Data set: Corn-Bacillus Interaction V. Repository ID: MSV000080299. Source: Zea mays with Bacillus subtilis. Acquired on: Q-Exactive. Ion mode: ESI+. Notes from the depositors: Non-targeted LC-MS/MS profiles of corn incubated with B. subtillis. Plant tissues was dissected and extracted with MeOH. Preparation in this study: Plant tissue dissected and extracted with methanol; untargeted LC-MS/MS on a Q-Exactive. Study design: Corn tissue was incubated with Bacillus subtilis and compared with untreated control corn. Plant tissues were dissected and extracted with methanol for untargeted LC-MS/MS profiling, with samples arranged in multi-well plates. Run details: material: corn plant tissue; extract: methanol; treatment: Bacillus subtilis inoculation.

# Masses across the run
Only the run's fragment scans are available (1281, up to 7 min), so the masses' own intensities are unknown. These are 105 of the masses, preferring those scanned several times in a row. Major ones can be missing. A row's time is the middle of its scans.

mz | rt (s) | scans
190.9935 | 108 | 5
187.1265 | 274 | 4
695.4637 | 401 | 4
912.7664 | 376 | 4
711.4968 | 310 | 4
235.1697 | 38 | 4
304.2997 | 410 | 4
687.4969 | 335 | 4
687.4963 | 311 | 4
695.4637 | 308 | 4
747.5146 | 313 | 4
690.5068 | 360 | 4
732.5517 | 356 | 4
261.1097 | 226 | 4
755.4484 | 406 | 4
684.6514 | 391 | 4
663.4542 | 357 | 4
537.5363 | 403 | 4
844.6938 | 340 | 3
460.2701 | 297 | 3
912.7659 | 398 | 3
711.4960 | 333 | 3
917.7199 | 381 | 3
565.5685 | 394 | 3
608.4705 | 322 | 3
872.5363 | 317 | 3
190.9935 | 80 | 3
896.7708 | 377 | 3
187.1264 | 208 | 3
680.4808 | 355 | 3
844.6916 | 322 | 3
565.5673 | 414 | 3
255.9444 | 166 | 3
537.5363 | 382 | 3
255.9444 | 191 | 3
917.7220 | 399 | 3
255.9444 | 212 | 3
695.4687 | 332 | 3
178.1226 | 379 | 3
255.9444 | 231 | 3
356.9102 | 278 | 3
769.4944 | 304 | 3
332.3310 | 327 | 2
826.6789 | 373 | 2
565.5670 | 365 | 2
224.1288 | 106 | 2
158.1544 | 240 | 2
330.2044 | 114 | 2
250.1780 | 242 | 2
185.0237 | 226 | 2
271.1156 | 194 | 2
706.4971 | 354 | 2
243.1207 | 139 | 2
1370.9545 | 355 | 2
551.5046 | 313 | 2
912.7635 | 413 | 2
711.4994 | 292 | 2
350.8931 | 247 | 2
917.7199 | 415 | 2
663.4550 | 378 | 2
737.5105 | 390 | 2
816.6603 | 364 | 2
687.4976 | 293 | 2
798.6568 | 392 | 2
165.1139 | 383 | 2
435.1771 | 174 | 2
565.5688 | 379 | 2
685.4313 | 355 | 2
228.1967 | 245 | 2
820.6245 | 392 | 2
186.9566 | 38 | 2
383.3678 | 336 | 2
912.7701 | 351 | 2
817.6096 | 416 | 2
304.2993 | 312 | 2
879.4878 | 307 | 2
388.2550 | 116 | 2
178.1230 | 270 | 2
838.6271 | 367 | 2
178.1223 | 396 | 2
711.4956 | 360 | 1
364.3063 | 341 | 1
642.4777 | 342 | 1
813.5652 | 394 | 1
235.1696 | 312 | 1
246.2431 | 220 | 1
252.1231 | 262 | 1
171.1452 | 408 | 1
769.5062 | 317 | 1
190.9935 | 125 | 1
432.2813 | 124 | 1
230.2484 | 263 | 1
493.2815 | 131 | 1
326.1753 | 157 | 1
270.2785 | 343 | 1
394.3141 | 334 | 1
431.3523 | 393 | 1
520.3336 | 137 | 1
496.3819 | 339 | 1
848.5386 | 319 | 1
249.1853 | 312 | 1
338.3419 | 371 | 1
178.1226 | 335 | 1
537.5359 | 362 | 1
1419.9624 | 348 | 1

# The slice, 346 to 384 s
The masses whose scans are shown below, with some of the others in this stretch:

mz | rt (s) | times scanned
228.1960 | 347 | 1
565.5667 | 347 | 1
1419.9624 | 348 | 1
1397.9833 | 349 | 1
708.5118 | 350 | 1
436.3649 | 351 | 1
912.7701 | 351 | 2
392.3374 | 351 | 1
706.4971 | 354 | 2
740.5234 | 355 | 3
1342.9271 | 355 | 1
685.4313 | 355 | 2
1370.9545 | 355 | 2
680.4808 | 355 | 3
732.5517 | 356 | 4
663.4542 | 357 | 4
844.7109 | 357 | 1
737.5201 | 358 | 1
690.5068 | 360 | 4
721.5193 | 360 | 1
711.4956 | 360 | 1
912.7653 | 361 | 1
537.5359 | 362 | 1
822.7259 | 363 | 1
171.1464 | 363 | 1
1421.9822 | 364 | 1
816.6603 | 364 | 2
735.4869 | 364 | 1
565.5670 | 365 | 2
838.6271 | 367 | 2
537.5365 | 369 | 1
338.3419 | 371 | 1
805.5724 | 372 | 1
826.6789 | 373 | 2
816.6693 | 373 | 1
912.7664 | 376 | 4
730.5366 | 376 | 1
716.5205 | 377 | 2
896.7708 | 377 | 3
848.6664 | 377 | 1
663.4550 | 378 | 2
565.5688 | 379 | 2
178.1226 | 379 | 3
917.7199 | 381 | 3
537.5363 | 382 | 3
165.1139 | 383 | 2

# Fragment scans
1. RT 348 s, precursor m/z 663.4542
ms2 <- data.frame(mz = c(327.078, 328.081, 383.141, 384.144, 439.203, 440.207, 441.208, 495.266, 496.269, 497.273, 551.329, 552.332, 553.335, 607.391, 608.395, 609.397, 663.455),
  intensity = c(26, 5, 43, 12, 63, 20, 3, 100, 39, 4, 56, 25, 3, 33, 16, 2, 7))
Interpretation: [M+H]+ of Tris(2,4-di-tert-butylphenyl)phosphate (C42H63O4P); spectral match. CC(C)(C)c1ccc(OP(=O)(Oc2ccc(C(C)(C)C)cc2C(C)(C)C)Oc2ccc(C(C)(C)C)cc2C(C)(C)C)c(C(C)(C)C)c1.
Peak formulas, by exact mass:
- 663.455 C42H64O4P+ (precursor)
- 607.391 C38H56O4P+
- 551.329 C34H48O4P+
- 495.266 C30H40O4P+
- 439.203 C26H32O4P+
- 383.141 C22H24O4P+
- 327.078 C18H16O4P+

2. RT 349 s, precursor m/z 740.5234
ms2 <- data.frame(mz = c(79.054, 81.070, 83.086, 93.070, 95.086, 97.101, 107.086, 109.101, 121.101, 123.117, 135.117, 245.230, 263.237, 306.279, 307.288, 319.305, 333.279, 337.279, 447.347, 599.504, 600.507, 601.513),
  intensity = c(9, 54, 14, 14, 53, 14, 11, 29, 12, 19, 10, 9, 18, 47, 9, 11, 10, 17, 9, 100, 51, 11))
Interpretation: The ion is C41H75NO8P+.
Peak formulas, by exact mass:
- 599.504 C39H67O4+
- 447.347 C28H47O4+
- 333.279 C22H37O2+
- 306.279 C20H36NO+
- 263.237 C18H31O+
- 135.117 C10H15+
- 123.117 C9H15+
- 121.101 C9H13+
- 109.101 C8H13+
- 107.086 C8H11+
- 97.101 C7H13+
- 95.086 C7H11+
- 93.070 C7H9+
- 83.086 C6H11+
- 81.070 C6H9+
- 79.054 C6H7+

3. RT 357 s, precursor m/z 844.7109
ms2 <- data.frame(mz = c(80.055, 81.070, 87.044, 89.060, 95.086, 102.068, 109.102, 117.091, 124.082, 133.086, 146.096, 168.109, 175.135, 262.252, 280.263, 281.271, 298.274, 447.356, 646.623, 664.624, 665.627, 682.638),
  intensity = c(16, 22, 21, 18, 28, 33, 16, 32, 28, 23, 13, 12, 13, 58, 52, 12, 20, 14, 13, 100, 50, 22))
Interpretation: Low-mass fragments fit 146.096 C10H12N+, 95.086 C7H11+, 89.060 C4H9O2+, 87.044 C4H7O2+, 81.070 C6H9+. Commonly read as 89.060 (polyethylene glycol unit), though other structures fit.

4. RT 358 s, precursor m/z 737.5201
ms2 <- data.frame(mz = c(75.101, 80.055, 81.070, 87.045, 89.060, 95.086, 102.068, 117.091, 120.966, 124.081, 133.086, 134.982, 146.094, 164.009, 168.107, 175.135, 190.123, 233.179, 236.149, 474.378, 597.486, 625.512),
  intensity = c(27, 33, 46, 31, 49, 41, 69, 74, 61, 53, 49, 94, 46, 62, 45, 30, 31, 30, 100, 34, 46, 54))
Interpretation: Low-mass fragments fit 133.086 C6H13O3+, 95.086 C7H11+, 89.060 C4H9O2+, 81.070 C6H9+. Commonly read as 133.086 (polyethylene glycol unit), 89.060 (polyethylene glycol unit), though other structures fit.

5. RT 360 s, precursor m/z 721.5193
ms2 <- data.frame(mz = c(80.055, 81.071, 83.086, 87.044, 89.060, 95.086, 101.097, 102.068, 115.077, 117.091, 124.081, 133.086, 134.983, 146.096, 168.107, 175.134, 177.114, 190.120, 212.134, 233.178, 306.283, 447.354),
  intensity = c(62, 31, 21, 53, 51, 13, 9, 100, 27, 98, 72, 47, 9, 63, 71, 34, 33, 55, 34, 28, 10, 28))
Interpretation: Low-mass fragments fit 146.096 C10H12N+, 133.086 C6H13O3+, 101.097 C6H13O+, 95.086 C7H11+, 89.060 C4H9O2+, 87.044 C4H7O2+, 83.086 C6H11+, 81.071 C6H9+. Commonly read as 133.086 (polyethylene glycol unit), 89.060 (polyethylene glycol unit), though other structures fit.

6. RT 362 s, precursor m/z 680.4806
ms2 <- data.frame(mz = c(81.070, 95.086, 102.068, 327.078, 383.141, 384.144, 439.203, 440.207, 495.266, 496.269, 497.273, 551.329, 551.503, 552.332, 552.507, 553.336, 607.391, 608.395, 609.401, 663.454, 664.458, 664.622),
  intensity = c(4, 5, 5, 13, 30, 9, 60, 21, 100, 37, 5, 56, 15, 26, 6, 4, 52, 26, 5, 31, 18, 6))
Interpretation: This mass peaks at the same time as that of scan 1, and together they fit one molecule, C42H63O4P, as [M+H]+ there and [M+NH4]+ here. Likely Tris(2,4-di-tert-butylphenyl)phosphate, CC(C)(C)c1ccc(OP(=O)(Oc2ccc(C(C)(C)C)cc2C(C)(C)C)Oc2ccc(C(C)(C)C)cc2C(C)(C)C)c(C(C)(C)C)c1 (C42H63O4P, [M+NH4]+). Class: Organic phosphoric acids and derivatives.
Structure candidates for C42H63O4P [M+NH4]+, most likely first:
- Tris(2,4-di-tert-butylphenyl)phosphate, CC(C)(C)c1ccc(OP(=O)(Oc2ccc(C(C)(C)C)cc2C(C)(C)C)Oc2ccc(C(C)(C)C)cc2C(C)(C)C)c(C(C)(C)C)c1 (84%)
- none of these (16%)
Peak formulas, by exact mass:
- 663.454 C42H64O4P+
- 607.391 C38H56O4P+
- 551.503 C38H65NO+•
- 551.329 C34H48O4P+
- 495.266 C30H40O4P+
- 439.203 C26H32O4P+
- 383.141 C22H24O4P+
- 327.078 C18H16O4P+
- 95.086 C7H11+
- 81.070 C6H9+

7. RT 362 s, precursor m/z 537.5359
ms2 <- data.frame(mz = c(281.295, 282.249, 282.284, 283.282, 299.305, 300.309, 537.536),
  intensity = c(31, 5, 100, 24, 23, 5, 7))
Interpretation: Ion formula probably C34H69N2O2+. This spectrum alone may not be enough to confirm it. Much of the strong signal is not assigned to this ion.

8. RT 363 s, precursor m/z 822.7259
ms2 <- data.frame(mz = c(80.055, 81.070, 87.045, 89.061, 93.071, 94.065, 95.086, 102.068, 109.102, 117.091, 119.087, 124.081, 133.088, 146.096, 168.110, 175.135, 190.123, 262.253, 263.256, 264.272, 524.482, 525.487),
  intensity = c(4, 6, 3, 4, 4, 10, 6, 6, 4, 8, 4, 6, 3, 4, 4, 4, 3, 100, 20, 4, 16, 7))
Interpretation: Low-mass fragments fit 95.086 C7H11+, 94.065 C6H8N+, 81.070 C6H9+.

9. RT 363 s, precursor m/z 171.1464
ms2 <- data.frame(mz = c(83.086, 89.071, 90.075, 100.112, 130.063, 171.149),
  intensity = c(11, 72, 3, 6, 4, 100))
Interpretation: C9H19N2O+; most likely C9H18N2O as [M+H]+. No structure assigned.
Peak formulas, by exact mass:
- 171.149 C9H19N2O+ (precursor)
- 100.112 C6H14N+
- 89.071 C3H9N2O+
- 83.086 C6H11+

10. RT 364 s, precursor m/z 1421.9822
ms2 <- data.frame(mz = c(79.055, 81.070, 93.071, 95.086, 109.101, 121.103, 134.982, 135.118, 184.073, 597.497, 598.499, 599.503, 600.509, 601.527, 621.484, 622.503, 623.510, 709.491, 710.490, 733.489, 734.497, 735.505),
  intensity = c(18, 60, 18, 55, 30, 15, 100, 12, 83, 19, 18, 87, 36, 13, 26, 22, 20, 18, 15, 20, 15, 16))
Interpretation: Low-mass fragments fit 109.101 C8H13+, 95.086 C7H11+, 93.071 C7H9+, 81.070 C6H9+, 79.055 C6H7+.

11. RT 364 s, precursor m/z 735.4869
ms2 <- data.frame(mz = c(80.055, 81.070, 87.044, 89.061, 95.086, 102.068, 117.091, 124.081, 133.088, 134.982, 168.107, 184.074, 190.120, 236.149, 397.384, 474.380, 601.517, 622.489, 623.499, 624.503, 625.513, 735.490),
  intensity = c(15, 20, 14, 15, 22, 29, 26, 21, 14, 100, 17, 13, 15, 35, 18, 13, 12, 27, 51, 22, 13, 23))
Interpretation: Low-mass fragments fit 95.086 C7H11+, 89.061 C4H9O2+, 87.044 C4H7O2+, 81.070 C6H9+. Commonly read as 89.061 (polyethylene glycol unit), though other structures fit.

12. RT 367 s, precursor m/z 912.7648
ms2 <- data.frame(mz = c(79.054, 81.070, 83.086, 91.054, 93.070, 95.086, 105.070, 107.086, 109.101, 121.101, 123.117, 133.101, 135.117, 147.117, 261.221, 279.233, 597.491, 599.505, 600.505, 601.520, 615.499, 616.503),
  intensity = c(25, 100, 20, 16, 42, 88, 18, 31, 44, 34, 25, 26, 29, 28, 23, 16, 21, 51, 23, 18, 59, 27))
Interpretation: Ion formula probably C57H102NO7+.
Peak formulas, by exact mass:
- 615.499 C39H67O5+
- 601.520 C39H69O4+
- 599.505 C39H67O4+
- 597.491 C39H65O4+
- 279.233 C18H31O2+
- 261.221 C18H29O+
- 147.117 C11H15+
- 135.117 C10H15+
- 133.101 C10H13+
- 123.117 C9H15+
- 121.101 C9H13+
- 109.101 C8H13+
- 107.086 C8H11+
- 105.070 C8H9+
- 95.086 C7H11+
- 93.070 C7H9+
- 91.054 C7H7+
- 83.086 C6H11+
- 81.070 C6H9+
- 79.054 C6H7+

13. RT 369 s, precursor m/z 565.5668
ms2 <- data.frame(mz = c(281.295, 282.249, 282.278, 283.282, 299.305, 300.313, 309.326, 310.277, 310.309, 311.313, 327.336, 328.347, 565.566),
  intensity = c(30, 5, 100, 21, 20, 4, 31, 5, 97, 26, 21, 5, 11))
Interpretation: Likely N-[2-(hexadecanoylamino)ethyl]octadecanamide, CCCCCCCCCCCCCCCCCC(=O)NCCNC(=O)CCCCCCCCCCCCCCC or a close isomer (C36H72N2O2, [M+H]+). Class: Fatty Acyls.
Peak formulas, by exact mass:
- 565.566 C36H73N2O2+ (precursor)
- 327.336 C20H43N2O+
- 310.309 C20H40NO+
- 309.326 C20H41N2+
- 299.305 C18H39N2O+
- 282.278 C18H36NO+
- 281.295 C18H37N2+

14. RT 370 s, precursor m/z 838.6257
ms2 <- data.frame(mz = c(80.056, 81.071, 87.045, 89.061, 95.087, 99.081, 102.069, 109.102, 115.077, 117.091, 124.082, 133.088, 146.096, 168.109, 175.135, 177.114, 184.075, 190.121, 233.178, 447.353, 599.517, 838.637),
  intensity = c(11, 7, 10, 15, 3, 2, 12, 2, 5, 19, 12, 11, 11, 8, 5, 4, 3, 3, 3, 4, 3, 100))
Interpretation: Ion formula probably C42H89NNaO13+. This ion alone may not settle the call.

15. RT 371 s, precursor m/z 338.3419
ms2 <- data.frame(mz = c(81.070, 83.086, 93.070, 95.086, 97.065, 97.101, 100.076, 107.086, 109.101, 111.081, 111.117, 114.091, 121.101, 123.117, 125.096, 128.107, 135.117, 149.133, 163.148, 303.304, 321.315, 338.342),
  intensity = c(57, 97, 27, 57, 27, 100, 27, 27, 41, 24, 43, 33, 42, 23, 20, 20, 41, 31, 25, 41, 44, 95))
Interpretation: C22H44NO+; most likely C22H43NO as [M+H]+. No structure assigned. Class: Fatty Acyls.
Peak formulas, by exact mass:
- 338.342 C22H44NO+ (precursor)
- 321.315 C22H41O+
- 303.304 C22H39+
- 163.148 C12H19+
- 149.133 C11H17+
- 135.117 C10H15+
- 128.107 C7H14NO+
- 125.096 C8H13O+
- 123.117 C9H15+
- 121.101 C9H13+
- 114.091 C6H12NO+
- 111.117 C8H15+
- 111.081 C7H11O+
- 109.101 C8H13+
- 107.086 C8H11+
- 100.076 C5H10NO+
- 97.101 C7H13+
- 97.065 C6H9O+
- 95.086 C7H11+
- 93.070 C7H9+
- 83.086 C6H11+
- 81.070 C6H9+

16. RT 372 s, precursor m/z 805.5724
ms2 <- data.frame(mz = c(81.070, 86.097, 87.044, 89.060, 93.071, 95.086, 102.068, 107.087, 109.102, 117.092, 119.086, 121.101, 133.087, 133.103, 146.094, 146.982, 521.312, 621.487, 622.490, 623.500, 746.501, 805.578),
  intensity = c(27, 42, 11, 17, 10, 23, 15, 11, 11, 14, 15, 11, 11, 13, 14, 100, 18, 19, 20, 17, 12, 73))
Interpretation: Losses from the precursor: C3H9N to 746.501. Low-mass fragments fit 121.101 C9H13+, 119.086 C9H11+, 95.086 C7H11+, 93.071 C7H9+, 89.060 C4H9O2+, 87.044 C4H7O2+, 86.097 C5H12N+, 81.070 C6H9+. Commonly read as 89.060 (polyethylene glycol unit), 86.097 (leucine or isoleucine immonium), though other structures fit.

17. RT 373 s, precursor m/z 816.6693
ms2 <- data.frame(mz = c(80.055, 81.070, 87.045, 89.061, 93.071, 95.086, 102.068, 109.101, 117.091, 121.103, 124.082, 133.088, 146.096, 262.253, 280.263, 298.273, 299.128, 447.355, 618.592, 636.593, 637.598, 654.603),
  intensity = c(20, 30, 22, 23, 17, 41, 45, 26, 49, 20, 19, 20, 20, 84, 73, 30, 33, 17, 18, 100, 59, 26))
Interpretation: Low-mass fragments fit 146.096 C10H12N+, 109.101 C8H13+, 95.086 C7H11+, 87.045 C4H7O2+, 81.070 C6H9+.

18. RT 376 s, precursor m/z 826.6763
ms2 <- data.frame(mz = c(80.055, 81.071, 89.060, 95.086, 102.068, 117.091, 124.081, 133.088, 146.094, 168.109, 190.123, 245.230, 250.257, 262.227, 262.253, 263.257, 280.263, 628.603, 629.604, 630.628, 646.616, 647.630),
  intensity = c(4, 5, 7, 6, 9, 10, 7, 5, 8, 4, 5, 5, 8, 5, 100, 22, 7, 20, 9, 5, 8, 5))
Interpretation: C48H92NO9+; most likely C48H91NO9 as [M+H]+. No structure assigned.
Peak formulas, by exact mass:
- 647.630 C43H83O3+
- 646.616 C42H80NO3+
- 628.603 C42H78NO2+
- 280.263 C18H34NO+
- 262.253 C18H32N+
- 190.123 C12H16NO+
- 117.091 C6H13O2+
- 95.086 C7H11+
- 81.071 C6H9+

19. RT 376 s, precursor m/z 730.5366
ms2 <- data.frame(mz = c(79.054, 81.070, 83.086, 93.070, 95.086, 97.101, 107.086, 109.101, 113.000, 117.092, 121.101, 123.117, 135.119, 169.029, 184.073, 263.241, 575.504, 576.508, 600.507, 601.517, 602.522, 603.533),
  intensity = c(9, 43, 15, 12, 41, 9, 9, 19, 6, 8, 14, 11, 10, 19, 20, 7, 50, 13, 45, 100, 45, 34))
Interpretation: C40H77NO8P+; most likely C40H76NO8P as [M+H]+. No structure assigned. Class: Glycerophospholipids. A better scan would help confirm this.
Structure candidates for C40H76NO8P [M+H]+, most likely first:
- PE-NMe(18:2(9Z,12Z)/16:0), CCCCCC=CCC=CCCCCCCCC(=O)OCC(COP(=O)(O)OCCNC)OC(=O)CCCCCCCCCCCCCCC (9%)
- PE-NMe(16:0/18:2(9Z,12Z)), CCCCCC=CCC=CCCCCCCCC(=O)OC(COC(=O)CCCCCCCCCCCCCCC)COP(=O)(O)OCCNC (5%)
- none of these (86%)
Peak formulas, by exact mass:
- 603.533 C39H71O4+
- 601.517 C39H69O4+
- 575.504 C37H67O4+
- 184.073 C5H15NO4P+
- 123.117 C9H15+
- 121.101 C9H13+
- 113.000 CH6O4P+
- 109.101 C8H13+
- 107.086 C8H11+
- 97.101 C7H13+
- 95.086 C7H11+
- 93.070 C7H9+
- 83.086 C6H11+
- 81.070 C6H9+
- 79.054 C6H7+

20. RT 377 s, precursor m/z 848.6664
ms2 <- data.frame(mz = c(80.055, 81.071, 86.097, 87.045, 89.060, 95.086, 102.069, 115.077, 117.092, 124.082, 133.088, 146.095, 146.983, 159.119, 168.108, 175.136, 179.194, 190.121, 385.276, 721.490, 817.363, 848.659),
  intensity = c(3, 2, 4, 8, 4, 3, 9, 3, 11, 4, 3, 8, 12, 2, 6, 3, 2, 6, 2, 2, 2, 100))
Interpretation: Appears at about the same time as scan 18, and the two masses fit one molecule, C48H91NO9, as [M+H]+ there and [M+Na]+ here. Without that clue: Low-mass fragments fit 95.086 C7H11+, 89.060 C4H9O2+, 87.045 C4H7O2+, 86.097 C5H12N+, 81.071 C6H9+. Commonly read as 89.060 (polyethylene glycol unit), 86.097 (leucine or isoleucine immonium), though other structures fit.

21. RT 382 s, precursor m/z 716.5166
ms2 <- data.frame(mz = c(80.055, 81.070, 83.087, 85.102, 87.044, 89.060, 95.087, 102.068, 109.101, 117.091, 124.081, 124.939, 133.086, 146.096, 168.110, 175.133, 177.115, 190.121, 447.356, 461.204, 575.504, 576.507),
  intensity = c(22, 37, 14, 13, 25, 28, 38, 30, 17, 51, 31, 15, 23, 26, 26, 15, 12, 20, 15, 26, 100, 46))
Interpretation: Low-mass fragments fit 146.096 C10H12N+, 109.101 C8H13+, 89.060 C4H9O2+, 87.044 C4H7O2+, 85.102 C6H13+, 81.070 C6H9+. Commonly read as 89.060 (polyethylene glycol unit), though other structures fit.

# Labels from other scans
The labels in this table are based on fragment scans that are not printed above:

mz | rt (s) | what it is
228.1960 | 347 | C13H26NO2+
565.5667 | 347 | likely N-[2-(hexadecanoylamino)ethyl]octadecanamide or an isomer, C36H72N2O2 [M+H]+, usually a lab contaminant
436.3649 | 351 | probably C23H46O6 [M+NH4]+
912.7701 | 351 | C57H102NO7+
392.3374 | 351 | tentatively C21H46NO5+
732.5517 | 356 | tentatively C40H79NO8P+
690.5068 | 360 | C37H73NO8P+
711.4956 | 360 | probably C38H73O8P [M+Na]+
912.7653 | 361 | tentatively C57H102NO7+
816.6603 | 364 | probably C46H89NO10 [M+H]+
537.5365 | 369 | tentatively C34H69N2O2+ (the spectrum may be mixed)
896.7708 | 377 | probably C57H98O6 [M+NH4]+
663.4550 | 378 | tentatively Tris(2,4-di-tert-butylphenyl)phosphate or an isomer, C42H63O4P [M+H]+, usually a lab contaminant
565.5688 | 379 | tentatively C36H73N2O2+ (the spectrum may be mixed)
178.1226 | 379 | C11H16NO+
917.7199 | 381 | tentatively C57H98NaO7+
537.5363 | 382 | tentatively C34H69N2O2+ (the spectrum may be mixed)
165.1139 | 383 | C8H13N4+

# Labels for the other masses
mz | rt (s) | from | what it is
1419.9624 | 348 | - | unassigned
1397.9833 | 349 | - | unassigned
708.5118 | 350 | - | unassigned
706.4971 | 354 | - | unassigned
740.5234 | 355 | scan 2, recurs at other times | C41H75NO8P+ (perhaps background, or a peak's tail)
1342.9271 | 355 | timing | probably [2M+NH4]+ of the molecule that gives 663.4542 (putatively Tris(2,4-di-tert-butylphenyl)phosphate), usually a lab contaminant
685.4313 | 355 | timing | probably [M+Na]+ of the molecule that gives 663.4542 (putatively Tris(2,4-di-tert-butylphenyl)phosphate), usually a lab contaminant
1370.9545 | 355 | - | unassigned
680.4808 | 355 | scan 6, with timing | probably [M+NH4]+ of the molecule that gives 663.4542 (putatively Tris(2,4-di-tert-butylphenyl)phosphate), usually a lab contaminant
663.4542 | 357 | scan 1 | putatively Tris(2,4-di-tert-butylphenyl)phosphate, C42H63O4P [M+H]+, usually a lab contaminant
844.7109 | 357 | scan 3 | unassigned
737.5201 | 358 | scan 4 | unassigned
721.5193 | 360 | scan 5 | unassigned
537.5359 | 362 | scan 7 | tentatively C34H69N2O2+ (the spectrum may be mixed)
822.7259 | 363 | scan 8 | unassigned
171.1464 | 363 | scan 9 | probably C9H18N2O [M+H]+
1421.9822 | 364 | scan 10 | unassigned
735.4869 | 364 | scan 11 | unassigned
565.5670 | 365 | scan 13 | likely N-[2-(hexadecanoylamino)ethyl]octadecanamide or an isomer, C36H72N2O2 [M+H]+, usually a lab contaminant
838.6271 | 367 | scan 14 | tentatively C42H89NNaO13+
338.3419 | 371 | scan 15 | probably C22H43NO [M+H]+
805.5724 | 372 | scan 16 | unassigned
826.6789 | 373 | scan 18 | probably C48H91NO9 [M+H]+
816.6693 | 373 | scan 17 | unassigned
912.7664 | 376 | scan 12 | tentatively C57H102NO7+
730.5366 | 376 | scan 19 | probably C40H76NO8P [M+H]+
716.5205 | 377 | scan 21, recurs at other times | unassigned (perhaps background, or a peak's tail)
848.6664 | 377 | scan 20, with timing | probably [M+Na]+ of the molecule that gives 826.6789 (C48H91NO9)

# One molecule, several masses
- At 357 s, 4 masses probably come from one molecule, putatively Tris(2,4-di-tert-butylphenyl)phosphate (C42H63O4P), usually a lab contaminant: 663.4542 [M+H]+, 685.4313 [M+Na]+, 680.4808 [M+NH4]+ and 1342.9271 [2M+NH4]+.
- At 373 s, 2 masses probably come from one molecule, C48H91NO9: 826.6789 [M+H]+ and 848.6664 [M+Na]+.